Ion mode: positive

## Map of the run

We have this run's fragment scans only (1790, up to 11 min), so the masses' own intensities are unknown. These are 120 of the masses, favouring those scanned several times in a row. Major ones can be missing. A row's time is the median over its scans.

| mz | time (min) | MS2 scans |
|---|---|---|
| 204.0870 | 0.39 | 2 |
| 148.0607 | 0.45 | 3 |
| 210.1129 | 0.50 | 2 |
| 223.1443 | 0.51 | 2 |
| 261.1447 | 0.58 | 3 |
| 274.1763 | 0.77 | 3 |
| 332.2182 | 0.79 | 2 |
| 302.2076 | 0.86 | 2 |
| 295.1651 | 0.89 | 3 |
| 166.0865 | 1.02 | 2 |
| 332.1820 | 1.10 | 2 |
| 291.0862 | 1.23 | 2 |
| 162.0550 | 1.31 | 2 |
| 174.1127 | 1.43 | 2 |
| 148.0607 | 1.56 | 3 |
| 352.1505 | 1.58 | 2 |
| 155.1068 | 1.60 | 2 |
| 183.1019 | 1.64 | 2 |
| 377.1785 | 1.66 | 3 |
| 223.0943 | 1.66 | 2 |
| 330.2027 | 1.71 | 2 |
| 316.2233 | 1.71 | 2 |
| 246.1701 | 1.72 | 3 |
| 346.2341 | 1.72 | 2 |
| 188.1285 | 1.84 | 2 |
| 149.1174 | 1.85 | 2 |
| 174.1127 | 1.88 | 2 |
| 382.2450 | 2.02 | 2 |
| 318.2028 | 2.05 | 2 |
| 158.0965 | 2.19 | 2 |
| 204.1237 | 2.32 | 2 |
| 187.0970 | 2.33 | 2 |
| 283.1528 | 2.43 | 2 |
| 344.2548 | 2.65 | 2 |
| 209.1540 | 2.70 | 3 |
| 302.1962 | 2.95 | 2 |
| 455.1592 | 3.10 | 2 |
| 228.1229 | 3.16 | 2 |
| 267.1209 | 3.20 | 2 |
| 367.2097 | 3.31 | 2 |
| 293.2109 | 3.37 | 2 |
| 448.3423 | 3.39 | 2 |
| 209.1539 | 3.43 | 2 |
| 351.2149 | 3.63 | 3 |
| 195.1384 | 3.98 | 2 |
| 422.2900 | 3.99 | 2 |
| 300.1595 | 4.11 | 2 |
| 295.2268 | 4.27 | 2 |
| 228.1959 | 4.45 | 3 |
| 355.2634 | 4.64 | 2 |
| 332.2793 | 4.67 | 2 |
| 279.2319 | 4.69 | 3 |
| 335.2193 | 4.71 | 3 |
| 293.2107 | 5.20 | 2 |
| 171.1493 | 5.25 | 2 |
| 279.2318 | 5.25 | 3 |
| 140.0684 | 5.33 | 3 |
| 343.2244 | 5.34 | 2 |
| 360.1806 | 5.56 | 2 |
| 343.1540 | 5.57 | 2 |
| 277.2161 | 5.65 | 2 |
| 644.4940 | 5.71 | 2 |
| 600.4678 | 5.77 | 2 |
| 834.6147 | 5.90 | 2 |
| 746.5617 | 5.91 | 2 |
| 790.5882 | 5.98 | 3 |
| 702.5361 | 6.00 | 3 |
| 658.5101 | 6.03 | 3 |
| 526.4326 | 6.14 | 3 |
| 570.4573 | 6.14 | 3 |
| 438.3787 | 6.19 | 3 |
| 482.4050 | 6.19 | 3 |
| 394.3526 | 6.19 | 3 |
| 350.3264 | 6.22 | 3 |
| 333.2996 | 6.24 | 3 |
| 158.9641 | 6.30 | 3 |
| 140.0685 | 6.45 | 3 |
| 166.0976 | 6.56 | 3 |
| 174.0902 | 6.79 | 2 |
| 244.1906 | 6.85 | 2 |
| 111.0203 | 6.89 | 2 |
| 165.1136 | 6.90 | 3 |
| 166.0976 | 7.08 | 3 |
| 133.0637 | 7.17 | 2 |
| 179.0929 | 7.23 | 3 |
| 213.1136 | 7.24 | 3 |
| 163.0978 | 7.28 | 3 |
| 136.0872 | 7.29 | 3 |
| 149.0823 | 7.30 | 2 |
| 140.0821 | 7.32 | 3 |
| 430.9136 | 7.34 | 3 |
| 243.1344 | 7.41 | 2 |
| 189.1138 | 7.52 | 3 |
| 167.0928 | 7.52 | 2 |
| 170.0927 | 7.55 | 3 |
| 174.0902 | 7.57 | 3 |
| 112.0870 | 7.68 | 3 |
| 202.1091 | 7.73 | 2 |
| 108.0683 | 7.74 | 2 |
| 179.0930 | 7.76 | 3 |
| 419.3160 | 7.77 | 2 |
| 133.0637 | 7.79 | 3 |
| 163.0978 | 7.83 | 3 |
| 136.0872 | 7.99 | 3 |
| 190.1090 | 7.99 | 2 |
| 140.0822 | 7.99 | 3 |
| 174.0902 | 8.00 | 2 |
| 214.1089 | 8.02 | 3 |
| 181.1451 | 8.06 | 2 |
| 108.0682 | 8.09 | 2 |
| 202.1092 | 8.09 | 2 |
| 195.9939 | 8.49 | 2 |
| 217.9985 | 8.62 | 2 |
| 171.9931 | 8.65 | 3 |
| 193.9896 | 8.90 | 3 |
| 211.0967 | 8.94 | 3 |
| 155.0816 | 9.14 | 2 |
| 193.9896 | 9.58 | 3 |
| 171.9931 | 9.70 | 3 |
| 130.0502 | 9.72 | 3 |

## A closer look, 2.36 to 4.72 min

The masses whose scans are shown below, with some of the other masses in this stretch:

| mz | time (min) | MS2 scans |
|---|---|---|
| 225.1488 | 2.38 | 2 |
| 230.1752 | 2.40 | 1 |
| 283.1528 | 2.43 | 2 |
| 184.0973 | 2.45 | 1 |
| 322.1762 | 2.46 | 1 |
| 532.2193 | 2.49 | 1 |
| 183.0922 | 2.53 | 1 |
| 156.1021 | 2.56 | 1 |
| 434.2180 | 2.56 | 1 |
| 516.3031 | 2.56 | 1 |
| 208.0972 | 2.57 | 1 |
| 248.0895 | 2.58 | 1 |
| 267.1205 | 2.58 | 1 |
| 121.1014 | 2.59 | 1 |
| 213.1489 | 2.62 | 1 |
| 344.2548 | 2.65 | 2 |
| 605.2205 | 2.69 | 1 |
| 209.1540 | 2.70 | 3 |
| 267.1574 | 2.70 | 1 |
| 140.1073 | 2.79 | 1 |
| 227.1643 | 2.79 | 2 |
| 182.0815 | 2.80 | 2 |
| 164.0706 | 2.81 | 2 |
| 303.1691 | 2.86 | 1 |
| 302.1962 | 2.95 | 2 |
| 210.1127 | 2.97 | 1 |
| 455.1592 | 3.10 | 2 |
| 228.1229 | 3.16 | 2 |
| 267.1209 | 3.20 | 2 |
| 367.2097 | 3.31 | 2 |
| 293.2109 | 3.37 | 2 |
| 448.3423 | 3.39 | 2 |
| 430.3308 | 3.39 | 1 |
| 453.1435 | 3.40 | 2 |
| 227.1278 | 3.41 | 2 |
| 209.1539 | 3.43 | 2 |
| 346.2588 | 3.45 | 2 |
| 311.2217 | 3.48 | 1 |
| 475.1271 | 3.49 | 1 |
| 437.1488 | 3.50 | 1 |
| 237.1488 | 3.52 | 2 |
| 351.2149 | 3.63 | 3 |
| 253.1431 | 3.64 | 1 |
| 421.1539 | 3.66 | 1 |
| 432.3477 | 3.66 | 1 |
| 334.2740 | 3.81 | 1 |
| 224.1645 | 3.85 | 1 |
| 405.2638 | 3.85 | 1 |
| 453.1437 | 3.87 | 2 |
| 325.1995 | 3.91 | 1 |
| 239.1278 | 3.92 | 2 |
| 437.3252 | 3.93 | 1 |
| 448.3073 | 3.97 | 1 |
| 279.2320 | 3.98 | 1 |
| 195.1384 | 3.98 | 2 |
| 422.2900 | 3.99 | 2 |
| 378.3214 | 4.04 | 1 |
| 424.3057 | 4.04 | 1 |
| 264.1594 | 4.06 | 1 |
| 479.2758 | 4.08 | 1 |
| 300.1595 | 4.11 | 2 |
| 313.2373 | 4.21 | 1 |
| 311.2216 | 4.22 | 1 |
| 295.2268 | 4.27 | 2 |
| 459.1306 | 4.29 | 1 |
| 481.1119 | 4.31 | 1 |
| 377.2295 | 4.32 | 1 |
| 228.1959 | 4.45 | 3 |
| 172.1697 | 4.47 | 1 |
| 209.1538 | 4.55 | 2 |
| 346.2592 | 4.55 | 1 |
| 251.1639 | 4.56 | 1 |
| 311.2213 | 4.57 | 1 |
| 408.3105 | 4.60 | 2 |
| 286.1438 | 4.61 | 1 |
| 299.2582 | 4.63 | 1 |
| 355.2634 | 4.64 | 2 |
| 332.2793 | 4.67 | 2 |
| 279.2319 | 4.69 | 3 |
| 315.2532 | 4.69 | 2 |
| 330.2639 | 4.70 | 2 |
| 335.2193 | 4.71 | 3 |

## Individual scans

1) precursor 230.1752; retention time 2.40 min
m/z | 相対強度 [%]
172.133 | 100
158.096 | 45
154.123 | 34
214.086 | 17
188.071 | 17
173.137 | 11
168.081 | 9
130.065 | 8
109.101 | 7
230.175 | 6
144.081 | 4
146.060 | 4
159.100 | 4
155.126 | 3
C12H24NO3+; most likely C12H23NO3 as [M+H]+. No structure assigned. A better scan would help confirm this.
Peak assignments:
  230.175 = precursor
  172.133 = C9H18NO2+ (loss of C3H6O)
  154.123 = C9H16NO+ (loss of C3H8O2)
  109.101 = C8H13+ (loss of C4H11NO3)

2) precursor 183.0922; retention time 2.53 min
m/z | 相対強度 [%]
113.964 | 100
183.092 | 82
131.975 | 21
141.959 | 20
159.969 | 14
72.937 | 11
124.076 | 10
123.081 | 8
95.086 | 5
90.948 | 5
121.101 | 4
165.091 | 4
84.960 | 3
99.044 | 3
Best ion formula, uncertain: C12H11N2+. The call may need more than this one scan. Some main peaks are unassigned, so the spectrum may be mixed.

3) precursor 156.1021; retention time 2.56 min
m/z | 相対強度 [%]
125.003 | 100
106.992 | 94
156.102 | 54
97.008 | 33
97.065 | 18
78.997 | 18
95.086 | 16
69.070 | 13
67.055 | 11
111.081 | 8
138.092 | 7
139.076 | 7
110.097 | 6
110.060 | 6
Composition C8H14NO2+; not identified further. Some main peaks are unassigned, so the spectrum may be mixed.

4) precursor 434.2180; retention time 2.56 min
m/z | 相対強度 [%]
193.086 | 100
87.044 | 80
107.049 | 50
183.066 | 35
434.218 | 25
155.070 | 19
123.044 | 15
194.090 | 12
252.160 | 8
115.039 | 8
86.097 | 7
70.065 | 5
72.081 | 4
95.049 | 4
Candidate ion formulas, none certain: C23H32NO7+ 0.75. If C23H32NO7+: fragments: 252.160 C14H22NO3+, 193.086 C11H13O3+, 183.066 C9H11O4+, 155.070 C8H11O3+, 123.044 C7H7O2+, 115.039 C5H7O3+, 107.049 C7H7O+, 87.044 C4H7O2+.

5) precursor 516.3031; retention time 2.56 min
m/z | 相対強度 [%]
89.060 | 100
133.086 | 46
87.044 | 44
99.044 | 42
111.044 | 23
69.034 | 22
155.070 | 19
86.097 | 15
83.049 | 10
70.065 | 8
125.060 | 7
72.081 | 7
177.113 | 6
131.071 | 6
Best ion formula, uncertain: C22H46NO12+.
Peak assignments:
  177.113 = C8H17O4+
  155.070 = C8H11O3+
  133.086 = C6H13O3+
  131.071 = C6H11O3+
  125.060 = C7H9O2+
  111.044 = C6H7O2+
  99.044 = C5H7O2+
  89.060 = C4H9O2+
  87.044 = C4H7O2+
  83.049 = C5H7O+
  69.034 = C4H5O+
Possible structures for C22H42O12 [M+NH4]+ (probability):
  OCCOCCOCCOCCOC1COC2C(OCCOCCOCCOCCO)COC12: 0.28
  O=C(CCCCC(=O)OCCOCCOCCOCCO)OCCOCCOCCOCCO: 0.06
  OCCOCCOCCOCCOCCOC1COC2C(OCCOCCOCCO)COC12 (in silico): 0.03
  something else: 0.63

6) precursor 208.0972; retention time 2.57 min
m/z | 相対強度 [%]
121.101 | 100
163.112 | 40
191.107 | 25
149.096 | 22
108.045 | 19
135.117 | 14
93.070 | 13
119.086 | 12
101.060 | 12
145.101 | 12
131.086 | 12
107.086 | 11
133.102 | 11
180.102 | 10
C11H14NO3+; most likely C11H15NO4 as [M+H-H2O]+. No structure assigned. A better scan would help confirm this.
Peak assignments:
  180.102 = C10H14NO2+ (loss of CO)
  149.096 = C10H13O+ (loss of CHNO2)
  133.102 = C10H13+ (loss of CHNO3)
  131.086 = C10H11+ (loss of CH3NO3)
  121.101 = C9H13+ (loss of C2HNO3)
  119.086 = C9H11+ (loss of C2H3NO3)
  108.045 = C6H6NO+ (loss of C5H8O2)
  107.086 = C8H11+ (loss of C3H3NO3)
  101.060 = C5H9O2+ (loss of C6H5NO)
  93.070 = C7H9+ (loss of C4H5NO3)

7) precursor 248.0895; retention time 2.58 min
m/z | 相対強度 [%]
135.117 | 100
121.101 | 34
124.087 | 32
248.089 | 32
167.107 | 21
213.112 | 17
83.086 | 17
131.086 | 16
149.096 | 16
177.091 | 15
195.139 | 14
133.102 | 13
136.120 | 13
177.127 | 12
Best ion formula, uncertain: C11H15NNaO4+. Another ion of the same compound would help confirm this.
Peak assignments:
  248.089 = precursor
  177.091 = C11H13O2+ (loss of H2NNaO2)
  167.107 = C10H15O2+ (loss of CNNaO2)
  149.096 = C10H13O+ (loss of CH2NNaO3)
  135.117 = C10H15+ (loss of CNNaO4)
  133.102 = C10H13+ (loss of CH2NNaO4)
  131.086 = C10H11+ (loss of CH4NNaO4)
  121.101 = C9H13+ (loss of C2H2NNaO4)
  83.086 = C6H11+ (loss of C5H4NNaO4)

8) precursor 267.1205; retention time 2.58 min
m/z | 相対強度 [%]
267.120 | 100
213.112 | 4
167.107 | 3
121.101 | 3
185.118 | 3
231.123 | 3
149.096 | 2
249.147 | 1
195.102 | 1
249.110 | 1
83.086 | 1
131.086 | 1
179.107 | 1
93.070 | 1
Losses from the precursor: H2O to 249.110. Fragments with one fitting formula: 131.086 C10H11+, 121.101 C9H13+, 93.070 C7H9+, 83.086 C6H11+.

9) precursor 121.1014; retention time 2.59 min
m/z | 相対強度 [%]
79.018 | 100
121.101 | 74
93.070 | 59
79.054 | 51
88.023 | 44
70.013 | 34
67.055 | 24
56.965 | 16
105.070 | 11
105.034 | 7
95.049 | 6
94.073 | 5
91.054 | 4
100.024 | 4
Composition C9H13+; not identified further. A better scan would help confirm this.

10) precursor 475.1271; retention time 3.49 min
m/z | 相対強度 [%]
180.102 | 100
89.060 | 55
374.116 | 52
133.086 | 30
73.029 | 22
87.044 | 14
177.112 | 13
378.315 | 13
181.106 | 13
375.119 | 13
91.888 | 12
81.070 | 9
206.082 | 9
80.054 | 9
C22H21ClN6NaO3+; most likely C22H21ClN6O3 as [M+Na]+. No structure assigned. Another ion of the same compound would help confirm this.
Peak assignments:
  374.116 = C19H18ClN5Na+ (loss of C3H3NO3)
  206.082 = C11H12NO3+
  87.044 = C4H7O2+
  81.070 = C6H9+
  73.029 = C3H5O2+

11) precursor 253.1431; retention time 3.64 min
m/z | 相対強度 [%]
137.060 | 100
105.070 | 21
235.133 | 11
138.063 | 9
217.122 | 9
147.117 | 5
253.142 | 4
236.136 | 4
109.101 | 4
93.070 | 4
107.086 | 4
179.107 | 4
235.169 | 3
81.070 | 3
C14H21O4+; most likely C14H20O4 as [M+H]+. No structure assigned.
Peak assignments:
  253.142 = precursor
  235.133 = C14H19O3+ (loss of H2O)
  217.122 = C14H17O2+ (loss of 2 H2O)
  147.117 = C11H15+ (loss of C3H6O4)
  137.060 = C8H9O2+ (loss of C6H12O2)
  109.101 = C8H13+ (loss of C6H8O4)
  105.070 = C8H9+ (loss of C6H12O4)
  93.070 = C7H9+ (loss of C7H12O4)
Possible structures for C14H20O4 [M+H]+ (probability):
  5-hydroxy-1-(4-hydroxy-3-methoxyphenyl)heptan-3-one, CCC(O)CC(=O)CCc1ccc(O)c(OC)c1: 0.18
  something else: 0.82

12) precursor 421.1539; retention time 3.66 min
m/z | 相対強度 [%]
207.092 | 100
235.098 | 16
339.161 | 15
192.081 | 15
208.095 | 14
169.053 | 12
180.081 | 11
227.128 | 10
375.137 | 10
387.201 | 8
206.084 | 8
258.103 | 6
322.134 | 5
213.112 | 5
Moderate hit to Losartan Carboxaldehyde, CCCCc1nc(Cl)c(C=O)n1Cc1ccc(-c2ccccc2-c2nn[nH]n2)cc1; C22H21ClN6O as [M+H]+. The formula is firmer than the structure.
Peak assignments:
  339.161 = C22H19N4+ (loss of H3ClN2O)
  258.103 = C17H12N3+ (loss of C5H10ClN3O)
  235.098 = C14H11N4+ (loss of C8H11ClN2O)
  207.092 = C14H11N2+
  192.081 = C14H10N+
  180.081 = C13H10N+
  169.053 = C8H10ClN2+

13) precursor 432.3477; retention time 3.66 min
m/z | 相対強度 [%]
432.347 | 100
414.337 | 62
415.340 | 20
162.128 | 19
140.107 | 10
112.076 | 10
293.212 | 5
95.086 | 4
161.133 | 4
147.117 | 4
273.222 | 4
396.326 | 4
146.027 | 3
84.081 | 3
C27H46NO3+; most likely C27H45NO3 as [M+H]+. No structure assigned. Class: Steroids and steroid derivatives.
Peak assignments:
  432.347 = precursor
  414.337 = C27H44NO2+ (loss of H2O)
  396.326 = C27H42NO+ (loss of 2 H2O)
  293.212 = C18H29O3+ (loss of C9H17N)
  273.222 = C19H29O+ (loss of C8H17NO2)
  162.128 = C11H16N+
  161.133 = C12H17+
  147.117 = C11H15+
  140.107 = C8H14NO+
  112.076 = C6H10NO+
  95.086 = C7H11+
  84.081 = C5H10N+

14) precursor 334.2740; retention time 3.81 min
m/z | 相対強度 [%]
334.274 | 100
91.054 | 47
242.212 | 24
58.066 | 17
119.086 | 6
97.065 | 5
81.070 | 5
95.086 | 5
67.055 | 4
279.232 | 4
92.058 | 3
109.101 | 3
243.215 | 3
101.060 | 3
C21H36NO2+; most likely C21H36NO2 as [M]+. No structure assigned.
Peak assignments:
  334.274 = precursor
  279.232 = C18H31O2+ (loss of C3H5N)
  242.212 = C14H28NO2+ (loss of C7H8)
  119.086 = C9H11+
  109.101 = C8H13+
  101.060 = C5H9O2+
  97.065 = C6H9O+
  95.086 = C7H11+
  91.054 = C7H7+
  81.070 = C6H9+
  67.055 = C5H7+
  58.066 = C3H8N+
Possible structures for C21H36NO2 [M]+ (probability):
  C[N+](C)(CCCCCCCCCCCC(=O)O)Cc1ccccc1 (in silico): 0.22
  something else: 0.78

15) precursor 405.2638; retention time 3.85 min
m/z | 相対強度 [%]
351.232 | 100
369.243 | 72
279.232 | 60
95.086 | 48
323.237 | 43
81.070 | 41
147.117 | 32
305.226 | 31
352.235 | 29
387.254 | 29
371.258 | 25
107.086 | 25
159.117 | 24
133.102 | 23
Composition C24H37O5+; not identified further.
Peak assignments:
  387.254 = C24H35O4+ (loss of H2O)
  369.243 = C24H33O3+ (loss of 2 H2O)
  351.232 = C24H31O2+ (loss of 3 H2O)
  323.237 = C23H31O+
  305.226 = C23H29+
  279.232 = C18H31O2+ (loss of C6H6O3)
  159.117 = C12H15+
  147.117 = C11H15+
  133.102 = C10H13+
  107.086 = C8H11+
  95.086 = C7H11+
  81.070 = C6H9+

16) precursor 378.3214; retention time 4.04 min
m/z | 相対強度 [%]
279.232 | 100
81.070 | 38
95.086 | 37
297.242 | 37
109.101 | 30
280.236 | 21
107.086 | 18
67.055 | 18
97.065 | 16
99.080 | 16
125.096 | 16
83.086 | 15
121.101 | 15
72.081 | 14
C20H44NO5+; most likely C20H40O5 as [M+NH4]+. No structure assigned.
Peak assignments:
  297.242 = C18H33O3+
  279.232 = C18H31O2+
  125.096 = C8H13O+
  121.101 = C9H13+
  109.101 = C8H13+
  107.086 = C8H11+
  99.080 = C6H11O+
  97.065 = C6H9O+
  95.086 = C7H11+
  83.086 = C6H11+
  81.070 = C6H9+
  67.055 = C5H7+

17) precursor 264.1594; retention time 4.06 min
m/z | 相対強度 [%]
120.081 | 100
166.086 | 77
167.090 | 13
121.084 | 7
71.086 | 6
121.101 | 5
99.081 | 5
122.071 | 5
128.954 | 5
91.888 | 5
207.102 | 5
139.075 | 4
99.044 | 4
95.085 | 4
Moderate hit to Phe-C6:0, CCCCCC(=O)NC(Cc1ccccc1)C(=O)O; C15H21NO3 as [M+H]+. The formula is firmer than the structure.
Peak assignments:
  166.086 = C9H12NO2+ (loss of C6H10O)
  120.081 = C8H10N+ (loss of C7H12O3)
  99.081 = C6H11O+ (loss of C9H11NO2)
  71.086 = C5H11+ (loss of C10H11NO3)

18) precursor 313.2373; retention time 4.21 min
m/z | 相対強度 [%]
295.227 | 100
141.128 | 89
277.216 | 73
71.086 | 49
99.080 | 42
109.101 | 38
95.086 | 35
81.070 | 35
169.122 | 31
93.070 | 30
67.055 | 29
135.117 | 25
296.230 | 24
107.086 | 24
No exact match. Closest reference: FA 18:2;O ([M+H]+ 297.2424), shifted by +15.9949 (+O). 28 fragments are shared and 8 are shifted. That gives C18H32O4 ([M+H]+). The link is tentative.
Peak assignments:
  295.227 = C18H31O3+ (loss of H2O)
  277.216 = C18H29O2+ (loss of 2 H2O)
  169.122 = C10H17O2+ (loss of C8H16O2)
  135.117 = C10H15+ (loss of C8H18O4)
  109.101 = C8H13+
  107.086 = C8H11+
  99.080 = C6H11O+
  95.086 = C7H11+
  93.070 = C7H9+
  81.070 = C6H9+
  71.086 = C5H11+
  67.055 = C5H7+

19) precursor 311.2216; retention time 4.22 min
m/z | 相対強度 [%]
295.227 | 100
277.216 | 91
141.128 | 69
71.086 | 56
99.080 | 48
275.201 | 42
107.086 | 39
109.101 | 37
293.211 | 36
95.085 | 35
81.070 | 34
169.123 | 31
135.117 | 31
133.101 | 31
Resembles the [M+H-H2O]+ spectrum of FA 18:2;O (m/z 279.2319); the precursor differs by +O2. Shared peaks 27, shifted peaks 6. Ion formula C18H31O4+. The link is tentative.
Peak assignments:
  293.211 = C18H29O3+ (loss of H2O)
  275.201 = C18H27O2+ (loss of 2 H2O)
  169.123 = C10H17O2+ (loss of C8H14O2)
  135.117 = C10H15+ (loss of C8H16O4)
  133.101 = C10H13+ (loss of C8H18O4)
  109.101 = C8H13+
  107.086 = C8H11+
  99.080 = C6H11O+
  95.085 = C7H11+
  81.070 = C6H9+
  71.086 = C5H11+

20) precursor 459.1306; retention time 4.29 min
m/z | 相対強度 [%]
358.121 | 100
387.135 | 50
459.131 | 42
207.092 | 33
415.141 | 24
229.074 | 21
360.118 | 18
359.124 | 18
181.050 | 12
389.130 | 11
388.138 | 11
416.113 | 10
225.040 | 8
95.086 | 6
C22H21ClN6O2, seen as [M+Na]+; assigned to Losartan carboxylic acid, CCCCc1nc(Cl)c(C(=O)O)n1Cc1ccc(-c2ccccc2-c2nn[nH]n2)cc1.
Peak assignments:
  459.131 = precursor
  415.141 = C21H21ClN6Na+ (loss of CO2)
  95.086 = C7H11+
Possible structures for C22H21ClN6O2 [M+Na]+ (probability):
  Losartan carboxylic acid, CCCCc1nc(Cl)c(C(=O)O)n1Cc1ccc(-c2ccccc2-c2nn[nH]n2)cc1: 0.99
  something else: 0.01

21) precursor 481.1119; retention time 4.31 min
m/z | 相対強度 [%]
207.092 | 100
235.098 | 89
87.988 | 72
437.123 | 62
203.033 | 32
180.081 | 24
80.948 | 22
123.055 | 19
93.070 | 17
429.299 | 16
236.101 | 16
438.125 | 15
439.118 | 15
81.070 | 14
Elutes with scan 20, and the two masses fit one molecule, C22H21ClN6O2, as [M+Na]+ there and [M+2Na-H]+ here. From this scan alone: Losses from the precursor: CO2 to 437.123. Fragments with one fitting formula: 123.055 C6H7N2O+, 93.070 C7H9+, 81.070 C6H9+.

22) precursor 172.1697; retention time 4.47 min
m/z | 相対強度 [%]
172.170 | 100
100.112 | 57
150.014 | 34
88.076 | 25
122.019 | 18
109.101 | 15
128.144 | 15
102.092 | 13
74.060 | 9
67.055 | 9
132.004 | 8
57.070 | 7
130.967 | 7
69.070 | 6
C10H22NO+; most likely C10H21NO as [M+H]+. No structure assigned.
Peak assignments:
  172.170 = precursor
  128.144 = C8H18N+ (loss of C2H4O)
  109.101 = C8H13+
  102.092 = C5H12NO+ (loss of C5H10)
  100.112 = C6H14N+ (loss of C4H8O)
  88.076 = C4H10NO+ (loss of C6H12)
  74.060 = C3H8NO+ (loss of C7H14)
  69.070 = C5H9+ (loss of C5H13NO)
  67.055 = C5H7+
  57.070 = C4H9+ (loss of C6H13NO)
Possible structures for C10H21NO [M+H]+ (probability):
  N,N-Dimethyloctanamide, CCCCCCCC(=O)N(C)C: 0.08
  N-pentylpentanamide, CCCCCNC(=O)CCCC: 0.05
  Decanamide, CCCCCCCCCC(N)=O: 0.05
  something else: 0.82

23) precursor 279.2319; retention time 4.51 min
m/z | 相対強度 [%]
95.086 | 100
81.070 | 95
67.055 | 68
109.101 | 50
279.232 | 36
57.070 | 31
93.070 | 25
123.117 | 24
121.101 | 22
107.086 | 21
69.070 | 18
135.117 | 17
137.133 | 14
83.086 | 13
Composition C18H31O2+; not identified further. Class: Fatty Acyls.
Peak assignments:
  279.232 = precursor
  137.133 = C10H17+ (loss of C8H14O2)
  135.117 = C10H15+ (loss of C8H16O2)
  123.117 = C9H15+ (loss of C9H16O2)
  121.101 = C9H13+ (loss of C9H18O2)
  109.101 = C8H13+ (loss of C10H18O2)
  107.086 = C8H11+ (loss of C10H20O2)
  95.086 = C7H11+ (loss of C11H20O2)
  93.070 = C7H9+ (loss of C11H22O2)
  83.086 = C6H11+ (loss of C12H20O2)
  81.070 = C6H9+ (loss of C12H22O2)
  69.070 = C5H9+
  67.055 = C5H7+
  57.070 = C4H9+

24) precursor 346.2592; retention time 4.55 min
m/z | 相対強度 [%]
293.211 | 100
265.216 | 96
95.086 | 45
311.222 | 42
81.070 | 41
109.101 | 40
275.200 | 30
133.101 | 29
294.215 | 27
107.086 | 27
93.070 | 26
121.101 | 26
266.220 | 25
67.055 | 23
C18H36NO5+; most likely C18H32O5 as [M+NH4]+. No structure assigned.
Peak assignments:
  311.222 = C18H31O4+ (loss of H2O + NH3)
  293.211 = C18H29O3+ (loss of 2 H2O + NH3)
  275.200 = C18H27O2+
  265.216 = C17H29O2+
  133.101 = C10H13+
  121.101 = C9H13+
  109.101 = C8H13+
  107.086 = C8H11+
  95.086 = C7H11+
  93.070 = C7H9+
  81.070 = C6H9+
  67.055 = C5H7+

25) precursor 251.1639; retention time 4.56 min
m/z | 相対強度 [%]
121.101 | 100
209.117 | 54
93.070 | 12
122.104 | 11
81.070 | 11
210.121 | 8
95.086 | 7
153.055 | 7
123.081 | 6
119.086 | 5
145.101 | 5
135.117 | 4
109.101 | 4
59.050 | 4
Composition C15H23O3+; not identified further.
Peak assignments:
  209.117 = C12H17O3+ (loss of C3H6)
  153.055 = C8H9O3+ (loss of C7H14)
  145.101 = C11H13+ (loss of C4H10O3)
  135.117 = C10H15+ (loss of C5H8O3)
  123.081 = C8H11O+ (loss of C7H12O2)
  121.101 = C9H13+ (loss of C6H10O3)
  119.086 = C9H11+ (loss of C6H12O3)
  109.101 = C8H13+ (loss of C7H10O3)
  95.086 = C7H11+ (loss of C8H12O3)
  93.070 = C7H9+ (loss of C8H14O3)
  81.070 = C6H9+ (loss of C9H14O3)

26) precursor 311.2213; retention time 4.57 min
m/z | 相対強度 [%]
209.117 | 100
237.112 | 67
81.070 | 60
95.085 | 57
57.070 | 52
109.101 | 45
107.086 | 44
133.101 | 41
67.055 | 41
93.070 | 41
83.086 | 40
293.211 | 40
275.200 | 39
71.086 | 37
Comes out with scan 24, and the two masses fit one molecule, C18H32O5, as [M+NH4]+ there and [M+H-H2O]+ here. So this ion is probably C18H31O4+.
Peak assignments:
  293.211 = C18H29O3+ (loss of H2O)
  275.200 = C18H27O2+ (loss of 2 H2O)
  209.117 = C12H17O3+ (loss of C6H14O)
  133.101 = C10H13+ (loss of C8H18O4)
  109.101 = C8H13+
  107.086 = C8H11+
  95.085 = C7H11+
  93.070 = C7H9+
  83.086 = C6H11+
  81.070 = C6H9+
  71.086 = C5H11+
  67.055 = C5H7+
  57.070 = C4H9+

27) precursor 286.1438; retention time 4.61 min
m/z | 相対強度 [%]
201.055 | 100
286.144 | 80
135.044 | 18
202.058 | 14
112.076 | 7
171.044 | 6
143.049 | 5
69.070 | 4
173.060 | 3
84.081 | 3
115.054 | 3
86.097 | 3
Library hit: Piperine; C17H19NO3; [M+H]+; O=C(C=CC=Cc1ccc2c(c1)OCO2)N1CCCCC1.
Peak assignments:
  286.144 = precursor
  201.055 = C12H9O3+ (piece *C(=O)C=CC=Cc1ccc2c(c1)OCO2)
  173.060 = C11H9O2+ (piece *C=CC=Cc1ccc2c(c1)OCO2)
  171.044 = C11H7O2+ (loss of C6H13NO)
  143.049 = C10H7O+ (loss of C7H13NO2)
  135.044 = C8H7O2+ (loss of C9H13NO)
  115.054 = C9H7+ (loss of C8H13NO3)
  112.076 = C6H10NO+ (piece *C(=O)N1CCCCC1)
  86.097 = C5H12N+ (piece *N1CCCCC1)
  84.081 = C5H10N+ tetrahydropyridinium (piperidine type)
  69.070 = C5H9+

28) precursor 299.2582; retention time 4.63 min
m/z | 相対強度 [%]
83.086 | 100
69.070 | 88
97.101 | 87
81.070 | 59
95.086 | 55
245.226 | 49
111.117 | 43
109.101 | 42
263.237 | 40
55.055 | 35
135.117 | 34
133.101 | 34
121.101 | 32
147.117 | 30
Composition C18H35O3+; not identified further.
Peak assignments:
  263.237 = C18H31O+ (loss of 2 H2O)
  245.226 = C18H29+ (loss of 3 H2O)
  147.117 = C11H15+
  135.117 = C10H15+
  133.101 = C10H13+
  121.101 = C9H13+
  111.117 = C8H15+ (loss of C10H20O3)
  109.101 = C8H13+ (loss of C10H22O3)
  97.101 = C7H13+
  95.086 = C7H11+
  83.086 = C6H11+
  81.070 = C6H9+
  69.070 = C5H9+
  55.055 = C4H7+

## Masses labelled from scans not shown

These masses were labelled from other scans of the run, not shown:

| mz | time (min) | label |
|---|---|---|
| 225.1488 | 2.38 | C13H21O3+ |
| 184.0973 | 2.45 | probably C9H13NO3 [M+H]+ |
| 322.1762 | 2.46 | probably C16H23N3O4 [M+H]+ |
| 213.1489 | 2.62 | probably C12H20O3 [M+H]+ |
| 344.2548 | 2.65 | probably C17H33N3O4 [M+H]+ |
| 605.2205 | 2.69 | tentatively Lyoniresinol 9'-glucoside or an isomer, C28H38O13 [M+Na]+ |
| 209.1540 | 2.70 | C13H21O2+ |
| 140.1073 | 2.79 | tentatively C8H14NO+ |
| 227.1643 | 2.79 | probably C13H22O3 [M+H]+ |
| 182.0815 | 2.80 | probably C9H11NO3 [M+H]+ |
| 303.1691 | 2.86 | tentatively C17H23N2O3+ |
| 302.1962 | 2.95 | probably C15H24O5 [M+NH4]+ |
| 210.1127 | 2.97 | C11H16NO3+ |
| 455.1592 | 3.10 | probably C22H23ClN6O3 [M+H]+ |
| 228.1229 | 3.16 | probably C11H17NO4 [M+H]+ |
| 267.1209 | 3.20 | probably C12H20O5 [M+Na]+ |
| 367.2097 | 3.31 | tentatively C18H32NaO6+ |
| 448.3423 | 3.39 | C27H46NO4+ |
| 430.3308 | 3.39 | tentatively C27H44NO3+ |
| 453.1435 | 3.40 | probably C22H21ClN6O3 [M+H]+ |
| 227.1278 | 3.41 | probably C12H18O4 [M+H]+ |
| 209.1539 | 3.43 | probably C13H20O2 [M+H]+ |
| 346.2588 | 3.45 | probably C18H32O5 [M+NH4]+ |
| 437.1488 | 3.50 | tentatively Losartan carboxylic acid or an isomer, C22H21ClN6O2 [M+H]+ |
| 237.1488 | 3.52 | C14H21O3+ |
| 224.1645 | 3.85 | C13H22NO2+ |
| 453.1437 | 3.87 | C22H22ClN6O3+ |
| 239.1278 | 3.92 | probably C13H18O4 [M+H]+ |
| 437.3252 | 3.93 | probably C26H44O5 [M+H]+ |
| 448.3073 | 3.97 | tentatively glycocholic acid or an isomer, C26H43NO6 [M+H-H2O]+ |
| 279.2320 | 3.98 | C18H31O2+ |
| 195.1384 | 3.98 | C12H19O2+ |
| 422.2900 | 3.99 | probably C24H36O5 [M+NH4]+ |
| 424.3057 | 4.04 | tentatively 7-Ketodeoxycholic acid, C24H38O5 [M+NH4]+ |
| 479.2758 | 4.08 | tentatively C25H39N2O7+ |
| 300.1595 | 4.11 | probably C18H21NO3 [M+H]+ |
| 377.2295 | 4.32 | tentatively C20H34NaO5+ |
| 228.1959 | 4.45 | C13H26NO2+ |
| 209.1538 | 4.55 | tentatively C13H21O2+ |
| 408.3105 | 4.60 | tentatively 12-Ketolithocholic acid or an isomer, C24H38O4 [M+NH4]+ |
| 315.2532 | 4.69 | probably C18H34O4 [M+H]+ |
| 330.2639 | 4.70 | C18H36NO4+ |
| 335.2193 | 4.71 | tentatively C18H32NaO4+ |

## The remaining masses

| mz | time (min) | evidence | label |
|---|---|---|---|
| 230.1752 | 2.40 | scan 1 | probably C12H23NO3 [M+H]+ |
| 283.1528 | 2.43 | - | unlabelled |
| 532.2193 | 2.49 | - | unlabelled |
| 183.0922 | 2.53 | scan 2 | tentatively C12H11N2+ (the spectrum may be mixed) |
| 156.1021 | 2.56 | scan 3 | probably C8H14NO2+ (the spectrum may be mixed) |
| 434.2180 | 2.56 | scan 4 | unlabelled |
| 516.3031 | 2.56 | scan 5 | tentatively C22H46NO12+, in a PEG-type series, so probably a contaminant |
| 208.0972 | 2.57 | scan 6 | probably C11H15NO4 [M+H-H2O]+ |
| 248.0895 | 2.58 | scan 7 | tentatively C11H15NNaO4+ |
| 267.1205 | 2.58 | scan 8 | unlabelled |
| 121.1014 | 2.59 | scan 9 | probably C9H13+ |
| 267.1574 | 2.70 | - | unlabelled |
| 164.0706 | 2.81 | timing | probably [M+H-H2O]+ of the molecule that gives 182.0815 (C9H11NO3) |
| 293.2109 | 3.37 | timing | probably [M+H-2H2O]+ of the molecule that gives 346.2588 (C18H32O5) |
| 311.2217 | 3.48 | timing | probably [M+H-H2O]+ of the molecule that gives 346.2588 (C18H32O5) |
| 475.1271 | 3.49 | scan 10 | probably C22H21ClN6O3 [M+Na]+ |
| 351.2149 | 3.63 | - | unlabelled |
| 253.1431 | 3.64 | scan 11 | probably C14H20O4 [M+H]+ |
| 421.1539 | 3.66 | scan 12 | tentatively Losartan Carboxaldehyde or an isomer, C22H21ClN6O [M+H]+ |
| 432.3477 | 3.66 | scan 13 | probably C27H45NO3 [M+H]+ |
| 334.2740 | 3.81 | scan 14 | probably C21H36NO2 [M]+ |
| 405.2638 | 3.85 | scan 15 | C24H37O5+ |
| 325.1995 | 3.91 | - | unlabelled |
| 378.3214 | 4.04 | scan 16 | probably C20H40O5 [M+NH4]+ |
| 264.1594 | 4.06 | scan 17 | tentatively Phe-C6:0 or an isomer, C15H21NO3 [M+H]+ |
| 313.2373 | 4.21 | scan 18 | probably C18H32O4 [M+H]+ |
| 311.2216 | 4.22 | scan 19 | C18H31O4+ |
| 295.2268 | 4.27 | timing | probably [M+H-H2O]+ of the molecule that gives 313.2373 (C18H32O4) |
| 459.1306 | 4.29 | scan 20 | Losartan carboxylic acid, C22H21ClN6O2 [M+Na]+ |
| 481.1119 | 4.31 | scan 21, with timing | probably [M+2Na-H]+ of the molecule that gives 459.1306 (Losartan carboxylic acid) |
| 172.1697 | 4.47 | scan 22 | probably C10H21NO [M+H]+ |
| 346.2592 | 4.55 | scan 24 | probably C18H32O5 [M+NH4]+ |
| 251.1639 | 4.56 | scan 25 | C15H23O3+ |
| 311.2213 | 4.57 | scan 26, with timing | probably [M+H-H2O]+ of the molecule that gives 346.2592 (C18H32O5) |
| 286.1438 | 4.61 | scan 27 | putatively Piperine, C17H19NO3 [M+H]+ |
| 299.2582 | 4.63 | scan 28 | C18H35O3+ |
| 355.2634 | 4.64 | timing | probably [M+H-2H2O]+ of the molecule that gives 408.3105 (tentatively 12-Ketolithocholic acid or an isomer) |
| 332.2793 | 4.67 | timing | probably [M+NH4]+ of the molecule that gives 315.2532 (C18H34O4) |
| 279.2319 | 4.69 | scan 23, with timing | probably [M+H-2H2O]+ of the molecule that gives 315.2532 (C18H34O4) |

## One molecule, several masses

- At 2.80 min, 2 masses probably come from one molecule, C9H11NO3: 182.0815 [M+H]+ and 164.0706 [M+H-H2O]+.
- At 3.45 min, 3 masses probably come from one molecule, C18H32O5: 346.2588 [M+NH4]+, 311.2217 [M+H-H2O]+ and 293.2109 [M+H-2H2O]+.
- At 4.21 min, 2 masses probably come from one molecule, C18H32O4: 313.2373 [M+H]+ and 295.2268 [M+H-H2O]+.
- At 4.29 min, 2 masses probably come from one molecule, Losartan carboxylic acid (C22H21ClN6O2): 459.1306 [M+Na]+ and 481.1119 [M+2Na-H]+.
- At 4.55 min, 2 masses probably come from one molecule, C18H32O5: 346.2592 [M+NH4]+ and 311.2213 [M+H-H2O]+.
- At 4.60 min, 2 masses probably come from one molecule, tentatively 12-Ketolithocholic acid or an isomer (C24H38O4): 408.3105 [M+NH4]+ and 355.2634 [M+H-2H2O]+.
- At 4.69 min, 3 masses probably come from one molecule, C18H34O4: 315.2532 [M+H]+, 332.2793 [M+NH4]+ and 279.2319 [M+H-2H2O]+.